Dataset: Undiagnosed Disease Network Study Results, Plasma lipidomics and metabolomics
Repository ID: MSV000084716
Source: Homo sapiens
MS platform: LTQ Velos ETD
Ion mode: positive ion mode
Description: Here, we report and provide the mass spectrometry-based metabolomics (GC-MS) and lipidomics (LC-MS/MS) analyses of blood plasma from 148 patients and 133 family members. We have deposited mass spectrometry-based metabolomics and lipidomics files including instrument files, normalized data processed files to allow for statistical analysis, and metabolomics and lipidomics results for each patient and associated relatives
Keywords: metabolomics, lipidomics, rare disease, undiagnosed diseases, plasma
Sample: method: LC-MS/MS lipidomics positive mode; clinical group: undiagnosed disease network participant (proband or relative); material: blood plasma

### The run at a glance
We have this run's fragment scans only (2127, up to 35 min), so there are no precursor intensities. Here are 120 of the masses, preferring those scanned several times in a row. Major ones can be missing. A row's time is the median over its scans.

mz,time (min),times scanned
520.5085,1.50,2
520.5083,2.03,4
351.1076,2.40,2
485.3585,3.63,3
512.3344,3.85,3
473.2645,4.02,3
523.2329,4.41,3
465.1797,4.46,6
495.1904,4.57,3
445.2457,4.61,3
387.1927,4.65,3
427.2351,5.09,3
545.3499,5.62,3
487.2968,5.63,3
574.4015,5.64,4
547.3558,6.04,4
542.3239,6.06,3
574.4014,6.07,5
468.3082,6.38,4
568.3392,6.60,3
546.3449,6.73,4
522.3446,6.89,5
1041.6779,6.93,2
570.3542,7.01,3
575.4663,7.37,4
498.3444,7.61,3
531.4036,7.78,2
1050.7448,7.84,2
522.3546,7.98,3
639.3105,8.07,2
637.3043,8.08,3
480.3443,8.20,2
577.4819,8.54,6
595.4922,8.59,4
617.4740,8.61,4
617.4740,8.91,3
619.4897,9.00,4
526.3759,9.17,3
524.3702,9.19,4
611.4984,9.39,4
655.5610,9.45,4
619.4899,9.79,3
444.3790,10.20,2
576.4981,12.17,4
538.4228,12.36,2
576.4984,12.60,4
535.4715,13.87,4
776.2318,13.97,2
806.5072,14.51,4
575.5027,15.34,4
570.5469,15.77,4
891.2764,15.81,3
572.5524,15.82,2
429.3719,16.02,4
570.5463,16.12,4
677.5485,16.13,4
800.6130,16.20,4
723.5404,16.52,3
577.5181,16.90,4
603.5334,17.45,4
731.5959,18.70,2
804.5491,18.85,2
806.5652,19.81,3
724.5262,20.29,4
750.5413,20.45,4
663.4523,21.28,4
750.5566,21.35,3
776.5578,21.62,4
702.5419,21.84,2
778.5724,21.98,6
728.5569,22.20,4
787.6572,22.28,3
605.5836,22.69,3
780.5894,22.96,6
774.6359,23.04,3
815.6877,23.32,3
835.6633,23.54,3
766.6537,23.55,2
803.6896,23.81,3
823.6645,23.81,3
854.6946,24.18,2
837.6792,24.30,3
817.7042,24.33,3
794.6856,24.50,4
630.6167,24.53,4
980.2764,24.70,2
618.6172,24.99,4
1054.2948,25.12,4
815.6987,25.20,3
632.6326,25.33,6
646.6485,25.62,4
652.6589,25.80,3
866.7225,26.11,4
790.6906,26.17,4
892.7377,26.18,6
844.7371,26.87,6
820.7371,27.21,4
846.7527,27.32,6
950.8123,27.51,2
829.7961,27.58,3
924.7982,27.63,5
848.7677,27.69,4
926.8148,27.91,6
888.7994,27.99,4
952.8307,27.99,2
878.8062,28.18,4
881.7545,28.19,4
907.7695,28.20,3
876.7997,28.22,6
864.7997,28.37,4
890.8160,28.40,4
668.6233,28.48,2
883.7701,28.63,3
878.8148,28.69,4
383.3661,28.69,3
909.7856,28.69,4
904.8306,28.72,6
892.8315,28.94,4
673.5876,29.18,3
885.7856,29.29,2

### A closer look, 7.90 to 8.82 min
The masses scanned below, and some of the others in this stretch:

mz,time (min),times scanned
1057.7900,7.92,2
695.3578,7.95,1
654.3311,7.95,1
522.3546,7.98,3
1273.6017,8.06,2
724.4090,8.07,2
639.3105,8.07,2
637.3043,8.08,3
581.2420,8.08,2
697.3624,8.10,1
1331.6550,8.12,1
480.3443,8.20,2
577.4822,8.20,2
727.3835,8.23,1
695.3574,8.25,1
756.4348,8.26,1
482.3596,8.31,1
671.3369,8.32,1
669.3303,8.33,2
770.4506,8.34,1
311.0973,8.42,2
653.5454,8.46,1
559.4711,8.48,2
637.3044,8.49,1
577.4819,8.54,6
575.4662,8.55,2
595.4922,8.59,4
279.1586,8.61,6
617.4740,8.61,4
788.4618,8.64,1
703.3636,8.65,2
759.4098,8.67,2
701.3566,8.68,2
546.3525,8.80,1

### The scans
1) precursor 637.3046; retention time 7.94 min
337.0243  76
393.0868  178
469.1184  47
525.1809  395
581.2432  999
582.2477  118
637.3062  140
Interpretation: Best ion formula, uncertain: C33H51O8P2+. Confidence 0.58.
Candidates for C33H50O8P2 [M+H]+, with the chance of each:
  CC(C)(C)c1ccc(OP2(=O)OCC3(CO2)COP(=O)(Oc2ccc(C(C)(C)C)cc2C(C)(C)C)OC3)c(C(C)(C)C)c1 (47%)
  not listed (53%)
Peak assignments:
  337.0243 C11H15O8P2+
  393.0868 C15H23O8P2+
  469.1184 C21H27O8P2+
  525.1809 C25H35O8P2+
  581.2432 C29H43O8P2+
  637.3062 C33H51O8P2+ precursor

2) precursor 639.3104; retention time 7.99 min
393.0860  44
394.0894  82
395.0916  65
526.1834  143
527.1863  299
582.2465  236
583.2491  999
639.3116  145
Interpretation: Precursor loses C4H8 to 583.2491. Ranked ion formulas (unconfirmed): C31H47N2O12+ 0.09.

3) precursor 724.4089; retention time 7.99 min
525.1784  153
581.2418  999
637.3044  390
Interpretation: Ranked ion formulas (unconfirmed): C38H64NO8P2+ 0.26.

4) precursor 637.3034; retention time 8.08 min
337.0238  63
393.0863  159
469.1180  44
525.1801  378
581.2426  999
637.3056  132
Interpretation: Best ion formula, uncertain: C33H51O8P2+. This ion alone may not settle the call. Confidence 0.77.
Peak assignments:
  337.0238 C11H15O8P2+
  393.0863 C15H23O8P2+
  469.1180 C21H27O8P2+
  525.1801 C25H35O8P2+
  581.2426 C29H43O8P2+
  637.3056 C33H51O8P2+ precursor

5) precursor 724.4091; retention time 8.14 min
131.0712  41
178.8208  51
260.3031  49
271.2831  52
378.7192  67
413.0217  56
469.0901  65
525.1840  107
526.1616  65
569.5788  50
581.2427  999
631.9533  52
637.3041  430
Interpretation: Ranked ion formulas (unconfirmed): C34H62NO15+ 0.14.

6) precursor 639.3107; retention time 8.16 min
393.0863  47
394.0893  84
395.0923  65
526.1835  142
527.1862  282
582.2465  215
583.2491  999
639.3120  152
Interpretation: Precursor loses C4H8 to 583.2491. Ranked ion formulas (unconfirmed): C31H47N2O12+ 0.18.

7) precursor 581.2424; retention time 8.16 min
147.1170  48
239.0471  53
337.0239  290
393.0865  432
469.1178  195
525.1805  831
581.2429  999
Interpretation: Precursor loses C4H8 to 525.1805. Low-mass fragments fit 147.1170 C11H15+.

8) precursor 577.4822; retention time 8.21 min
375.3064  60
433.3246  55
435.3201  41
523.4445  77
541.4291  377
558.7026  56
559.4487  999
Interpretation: Ion formula C36H65O5+; adduct and structure open. A better scan would help confirm this. Much of the strong signal is not assigned to this ion.

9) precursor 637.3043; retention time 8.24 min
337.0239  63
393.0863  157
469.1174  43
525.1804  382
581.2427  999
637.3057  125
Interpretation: Best ion formula, uncertain: C33H51O8P2+. This ion alone may not settle the call. Confidence 0.69.
Peak assignments:
  337.0239 C11H15O8P2+
  393.0863 C15H23O8P2+
  469.1174 C21H27O8P2+
  525.1804 C25H35O8P2+
  581.2427 C29H43O8P2+
  637.3057 C33H51O8P2+ precursor

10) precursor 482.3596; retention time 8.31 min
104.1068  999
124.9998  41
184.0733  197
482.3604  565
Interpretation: Likely the lipid LPC O-16:0 (C24H52NO6P, [M+H]+). Confidence 0.84.
Peak assignments:
  104.1068 C5H14NO+
  124.9998 C2H6O4P+
  184.0733 C5H15NO4P+
  482.3604 C24H53NO6P+ precursor

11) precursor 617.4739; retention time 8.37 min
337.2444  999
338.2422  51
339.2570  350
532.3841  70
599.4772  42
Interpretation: Best ion formula, uncertain: C36H66NaO6+. A better scan would help confirm this.

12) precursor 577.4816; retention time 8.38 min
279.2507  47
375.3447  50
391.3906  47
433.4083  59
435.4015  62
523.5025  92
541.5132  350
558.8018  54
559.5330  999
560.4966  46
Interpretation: Ion formula C36H65O5+; adduct and structure open. A better scan would help confirm this. Much of the strong signal is not assigned to this ion.

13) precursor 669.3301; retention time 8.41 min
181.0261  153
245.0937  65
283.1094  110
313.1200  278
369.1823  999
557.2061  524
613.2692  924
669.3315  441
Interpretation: Precursor loses C4H8 to 613.2692. Ranked ion formulas (unconfirmed): C34H55O9P2+ 0.23.

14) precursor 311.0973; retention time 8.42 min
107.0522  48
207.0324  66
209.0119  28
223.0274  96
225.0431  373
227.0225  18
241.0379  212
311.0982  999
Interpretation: Likely siloxane background ion. Confidence 0.95.

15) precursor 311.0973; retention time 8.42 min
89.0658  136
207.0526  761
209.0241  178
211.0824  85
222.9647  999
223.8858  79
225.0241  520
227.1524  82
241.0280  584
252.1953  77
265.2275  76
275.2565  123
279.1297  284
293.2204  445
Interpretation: Likely siloxane background ion. A better scan would help confirm this. Confidence 0.93.

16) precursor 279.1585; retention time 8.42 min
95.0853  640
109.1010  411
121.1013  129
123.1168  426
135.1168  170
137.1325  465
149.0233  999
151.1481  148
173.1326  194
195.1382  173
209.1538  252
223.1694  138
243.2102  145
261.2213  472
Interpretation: Likely formula C16H22O4 ([M+H]+, ion C16H23O4+). Confidence 0.96. Likely class: Benzene and substituted derivatives.
Peak assignments:
  95.0853 C7H11+
  109.1010 C8H13+
  121.1013 C9H13+
  123.1168 C9H15+
  135.1168 C10H15+
  137.1325 C10H17+
  149.0233 C8H5O3+
  151.1481 C11H19+
  173.1326 C13H17+
  195.1382 C12H19O2+
  209.1538 C13H21O2+
  223.1694 C14H23O2+

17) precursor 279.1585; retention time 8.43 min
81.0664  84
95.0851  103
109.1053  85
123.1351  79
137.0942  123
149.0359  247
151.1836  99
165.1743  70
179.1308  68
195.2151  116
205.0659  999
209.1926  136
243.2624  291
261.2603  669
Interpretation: Ion formula C16H23O4+; adduct and structure open. A better scan would help confirm this. Much of the strong signal is not assigned to this ion.

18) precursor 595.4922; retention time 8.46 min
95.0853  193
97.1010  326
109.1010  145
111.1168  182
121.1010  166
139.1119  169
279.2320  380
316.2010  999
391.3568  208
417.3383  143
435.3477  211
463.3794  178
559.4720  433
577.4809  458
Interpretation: Ion formula C36H67O6+; adduct and structure open. This ion alone may not settle the call. Confidence 0.92.
Peak assignments:
  95.0853 C7H11+
  97.1010 C7H13+
  109.1010 C8H13+
  111.1168 C8H15+
  121.1010 C9H13+
  139.1119 C9H15O+
  279.2320 C18H31O2+
  391.3568 C26H47O2+
  435.3477 C27H47O4+
  463.3794 C29H51O4+
  559.4720 C36H63O4+
  577.4809 C36H65O5+

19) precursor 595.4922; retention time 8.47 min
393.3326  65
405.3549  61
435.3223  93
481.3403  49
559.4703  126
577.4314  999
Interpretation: Best ion formula, uncertain: C36H67O6+. A better scan would help confirm this. Much of the strong signal is not assigned to this ion.

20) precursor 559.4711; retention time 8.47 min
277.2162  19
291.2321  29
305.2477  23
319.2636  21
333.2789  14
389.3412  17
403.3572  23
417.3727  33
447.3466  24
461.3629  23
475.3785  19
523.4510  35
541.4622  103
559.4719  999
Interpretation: Ion formula C36H63O4+; adduct and structure open. Confidence 0.96. Likely class: Fatty Acyls.
Peak assignments:
  277.2162 C18H29O2+
  291.2321 C19H31O2+
  305.2477 C20H33O2+
  319.2636 C21H35O2+
  333.2789 C22H37O2+
  389.3412 C26H45O2+
  403.3572 C27H47O2+
  417.3727 C28H49O2+
  447.3466 C28H47O4+
  461.3629 C29H49O4+
  475.3785 C30H51O4+
  523.4510 C36H59O2+
  541.4622 C36H61O3+
  559.4719 C36H63O4+ precursor

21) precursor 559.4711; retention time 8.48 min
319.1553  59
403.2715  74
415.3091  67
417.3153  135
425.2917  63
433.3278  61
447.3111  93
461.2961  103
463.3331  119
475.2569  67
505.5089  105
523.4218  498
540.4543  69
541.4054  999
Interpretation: Ion formula C36H63O4+; adduct and structure open. A better scan would help confirm this. Much of the strong signal is not assigned to this ion.

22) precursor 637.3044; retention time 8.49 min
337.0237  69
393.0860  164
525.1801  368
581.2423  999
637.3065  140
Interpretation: Precursor loses C4H8 to 581.2423. Ranked ion formulas (unconfirmed): C28H46N4NaO11+ 0.35.

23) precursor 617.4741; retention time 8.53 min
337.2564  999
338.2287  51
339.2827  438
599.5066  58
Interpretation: Best ion formula, uncertain: C36H66NaO6+. A better scan would help confirm this.

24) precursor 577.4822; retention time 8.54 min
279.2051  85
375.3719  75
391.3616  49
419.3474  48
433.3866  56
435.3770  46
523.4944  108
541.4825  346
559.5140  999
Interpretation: Ion formula C36H65O5+; adduct and structure open. A better scan would help confirm this. Much of the strong signal is not assigned to this ion.

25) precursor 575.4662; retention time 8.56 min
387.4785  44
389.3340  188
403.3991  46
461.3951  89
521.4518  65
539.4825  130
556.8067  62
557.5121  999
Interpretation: Best ion formula, uncertain: C36H63O5+. A better scan would help confirm this. Much of the strong signal is not assigned to this ion.

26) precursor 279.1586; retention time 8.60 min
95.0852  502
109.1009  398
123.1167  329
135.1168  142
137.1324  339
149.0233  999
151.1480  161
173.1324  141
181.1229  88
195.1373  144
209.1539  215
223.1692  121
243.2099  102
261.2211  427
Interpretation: Likely formula C16H22O4 ([M+H]+, ion C16H23O4+). A better scan would help confirm this. Confidence 0.87.
Candidates for C16H22O4 [M+H]+, with the chance of each:
  Dibutyl phthalate, CCCCOC(=O)c1ccccc1C(=O)OCCCC (7%)
  Diisobutyl phthalate, CC(C)COC(=O)c1ccccc1C(=O)OCC(C)C (4%)
  not listed (89%)
Peak assignments:
  95.0852 C7H11+
  109.1009 C8H13+
  123.1167 C9H15+
  135.1168 C10H15+
  137.1324 C10H17+
  149.0233 C8H5O3+
  151.1480 C11H19+
  173.1324 C13H17+
  181.1229 C11H17O2+
  195.1373 C12H19O2+
  209.1539 C13H21O2+
  223.1692 C14H23O2+

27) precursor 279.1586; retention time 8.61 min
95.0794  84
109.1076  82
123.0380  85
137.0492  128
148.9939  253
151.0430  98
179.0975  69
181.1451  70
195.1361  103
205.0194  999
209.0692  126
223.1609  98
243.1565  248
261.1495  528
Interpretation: Best ion formula, uncertain: C16H23O4+. Much of the strong signal is not assigned to this ion.

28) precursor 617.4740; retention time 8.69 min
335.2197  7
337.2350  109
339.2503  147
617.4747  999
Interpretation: Best ion formula, uncertain: C36H66NaO6+. Confidence 0.68.
Peak assignments:
  335.2197 C18H32NaO4+
  337.2350 C18H34NaO4+
  339.2503 C18H36NaO4+
  617.4747 C36H66NaO6+ precursor

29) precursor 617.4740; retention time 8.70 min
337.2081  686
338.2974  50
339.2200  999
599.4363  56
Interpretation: Best ion formula, uncertain: C36H66NaO6+. This ion alone may not settle the call.

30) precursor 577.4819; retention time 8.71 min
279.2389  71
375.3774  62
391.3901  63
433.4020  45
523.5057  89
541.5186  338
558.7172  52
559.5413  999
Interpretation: Ion formula C36H65O5+; adduct and structure open. A better scan would help confirm this. Much of the strong signal is not assigned to this ion.

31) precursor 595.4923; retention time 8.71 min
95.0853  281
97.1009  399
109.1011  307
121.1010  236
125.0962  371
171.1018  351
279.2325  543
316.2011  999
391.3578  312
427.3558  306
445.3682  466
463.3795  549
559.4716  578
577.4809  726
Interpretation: Best ion formula, uncertain: C36H67O6+. This ion alone may not settle the call. Confidence 0.81.
Peak assignments:
  95.0853 C7H11+
  97.1009 C7H13+
  109.1011 C8H13+
  121.1010 C9H13+
  125.0962 C8H13O+
  171.1018 C9H15O3+
  279.2325 C18H31O2+
  391.3578 C26H47O2+
  463.3795 C29H51O4+
  559.4716 C36H63O4+
  577.4809 C36H65O5+

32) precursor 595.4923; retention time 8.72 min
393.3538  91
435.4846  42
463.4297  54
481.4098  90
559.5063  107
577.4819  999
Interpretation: Best ion formula, uncertain: C36H67O6+. Confidence 0.66.
Peak assignments:
  463.4297 C34H55+
  577.4819 C36H65O5+

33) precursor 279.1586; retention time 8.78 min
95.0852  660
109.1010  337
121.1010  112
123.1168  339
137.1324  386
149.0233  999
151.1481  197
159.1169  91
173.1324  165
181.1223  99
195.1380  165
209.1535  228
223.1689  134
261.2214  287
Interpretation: Likely formula C16H22O4 ([M+H]+, ion C16H23O4+). Confidence 0.96. Likely class: Benzene and substituted derivatives.
Peak assignments:
  95.0852 C7H11+
  109.1010 C8H13+
  121.1010 C9H13+
  123.1168 C9H15+
  137.1324 C10H17+
  149.0233 C8H5O3+
  151.1481 C11H19+
  159.1169 C12H15+
  173.1324 C13H17+
  181.1223 C11H17O2+
  195.1380 C12H19O2+
  209.1535 C13H21O2+
  223.1689 C14H23O2+

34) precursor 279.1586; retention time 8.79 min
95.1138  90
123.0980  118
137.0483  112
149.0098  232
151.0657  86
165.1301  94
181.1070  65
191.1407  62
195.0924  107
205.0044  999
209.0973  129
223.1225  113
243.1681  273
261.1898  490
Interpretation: Ion formula C16H23O4+; adduct and structure open. A better scan would help confirm this. Much of the strong signal is not assigned to this ion.

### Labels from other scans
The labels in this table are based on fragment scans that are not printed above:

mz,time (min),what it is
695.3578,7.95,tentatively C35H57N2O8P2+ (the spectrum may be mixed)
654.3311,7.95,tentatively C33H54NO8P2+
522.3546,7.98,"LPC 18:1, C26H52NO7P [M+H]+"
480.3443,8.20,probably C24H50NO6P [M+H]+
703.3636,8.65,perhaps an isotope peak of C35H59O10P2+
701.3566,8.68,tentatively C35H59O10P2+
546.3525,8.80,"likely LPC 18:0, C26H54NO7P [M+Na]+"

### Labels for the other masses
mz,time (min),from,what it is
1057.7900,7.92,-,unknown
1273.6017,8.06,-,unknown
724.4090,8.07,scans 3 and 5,unknown
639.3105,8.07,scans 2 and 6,unknown
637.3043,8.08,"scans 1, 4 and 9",tentatively C33H51O8P2+
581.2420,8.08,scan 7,unknown
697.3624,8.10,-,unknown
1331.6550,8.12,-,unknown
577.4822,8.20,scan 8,probably C36H65O5+ (the spectrum may be mixed)
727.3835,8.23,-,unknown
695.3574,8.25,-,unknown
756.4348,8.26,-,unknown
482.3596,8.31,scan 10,"likely LPC O-16:0, C24H52NO6P [M+H]+"
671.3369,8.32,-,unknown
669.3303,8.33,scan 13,unknown
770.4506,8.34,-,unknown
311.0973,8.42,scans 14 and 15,probably a siloxane background ion
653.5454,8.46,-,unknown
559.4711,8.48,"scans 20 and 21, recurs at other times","C36H63O4+ (perhaps background, or a peak's tail)"
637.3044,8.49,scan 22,unknown
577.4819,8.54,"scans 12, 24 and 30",probably C36H65O5+ (the spectrum may be mixed)
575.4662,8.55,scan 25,tentatively C36H63O5+ (the spectrum may be mixed)
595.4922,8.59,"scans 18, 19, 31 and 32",probably C36H67O6+
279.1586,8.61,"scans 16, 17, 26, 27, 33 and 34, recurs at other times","probably C16H22O4 [M+H]+ (perhaps background, or a peak's tail)"
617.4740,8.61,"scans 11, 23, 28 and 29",tentatively C36H66NaO6+
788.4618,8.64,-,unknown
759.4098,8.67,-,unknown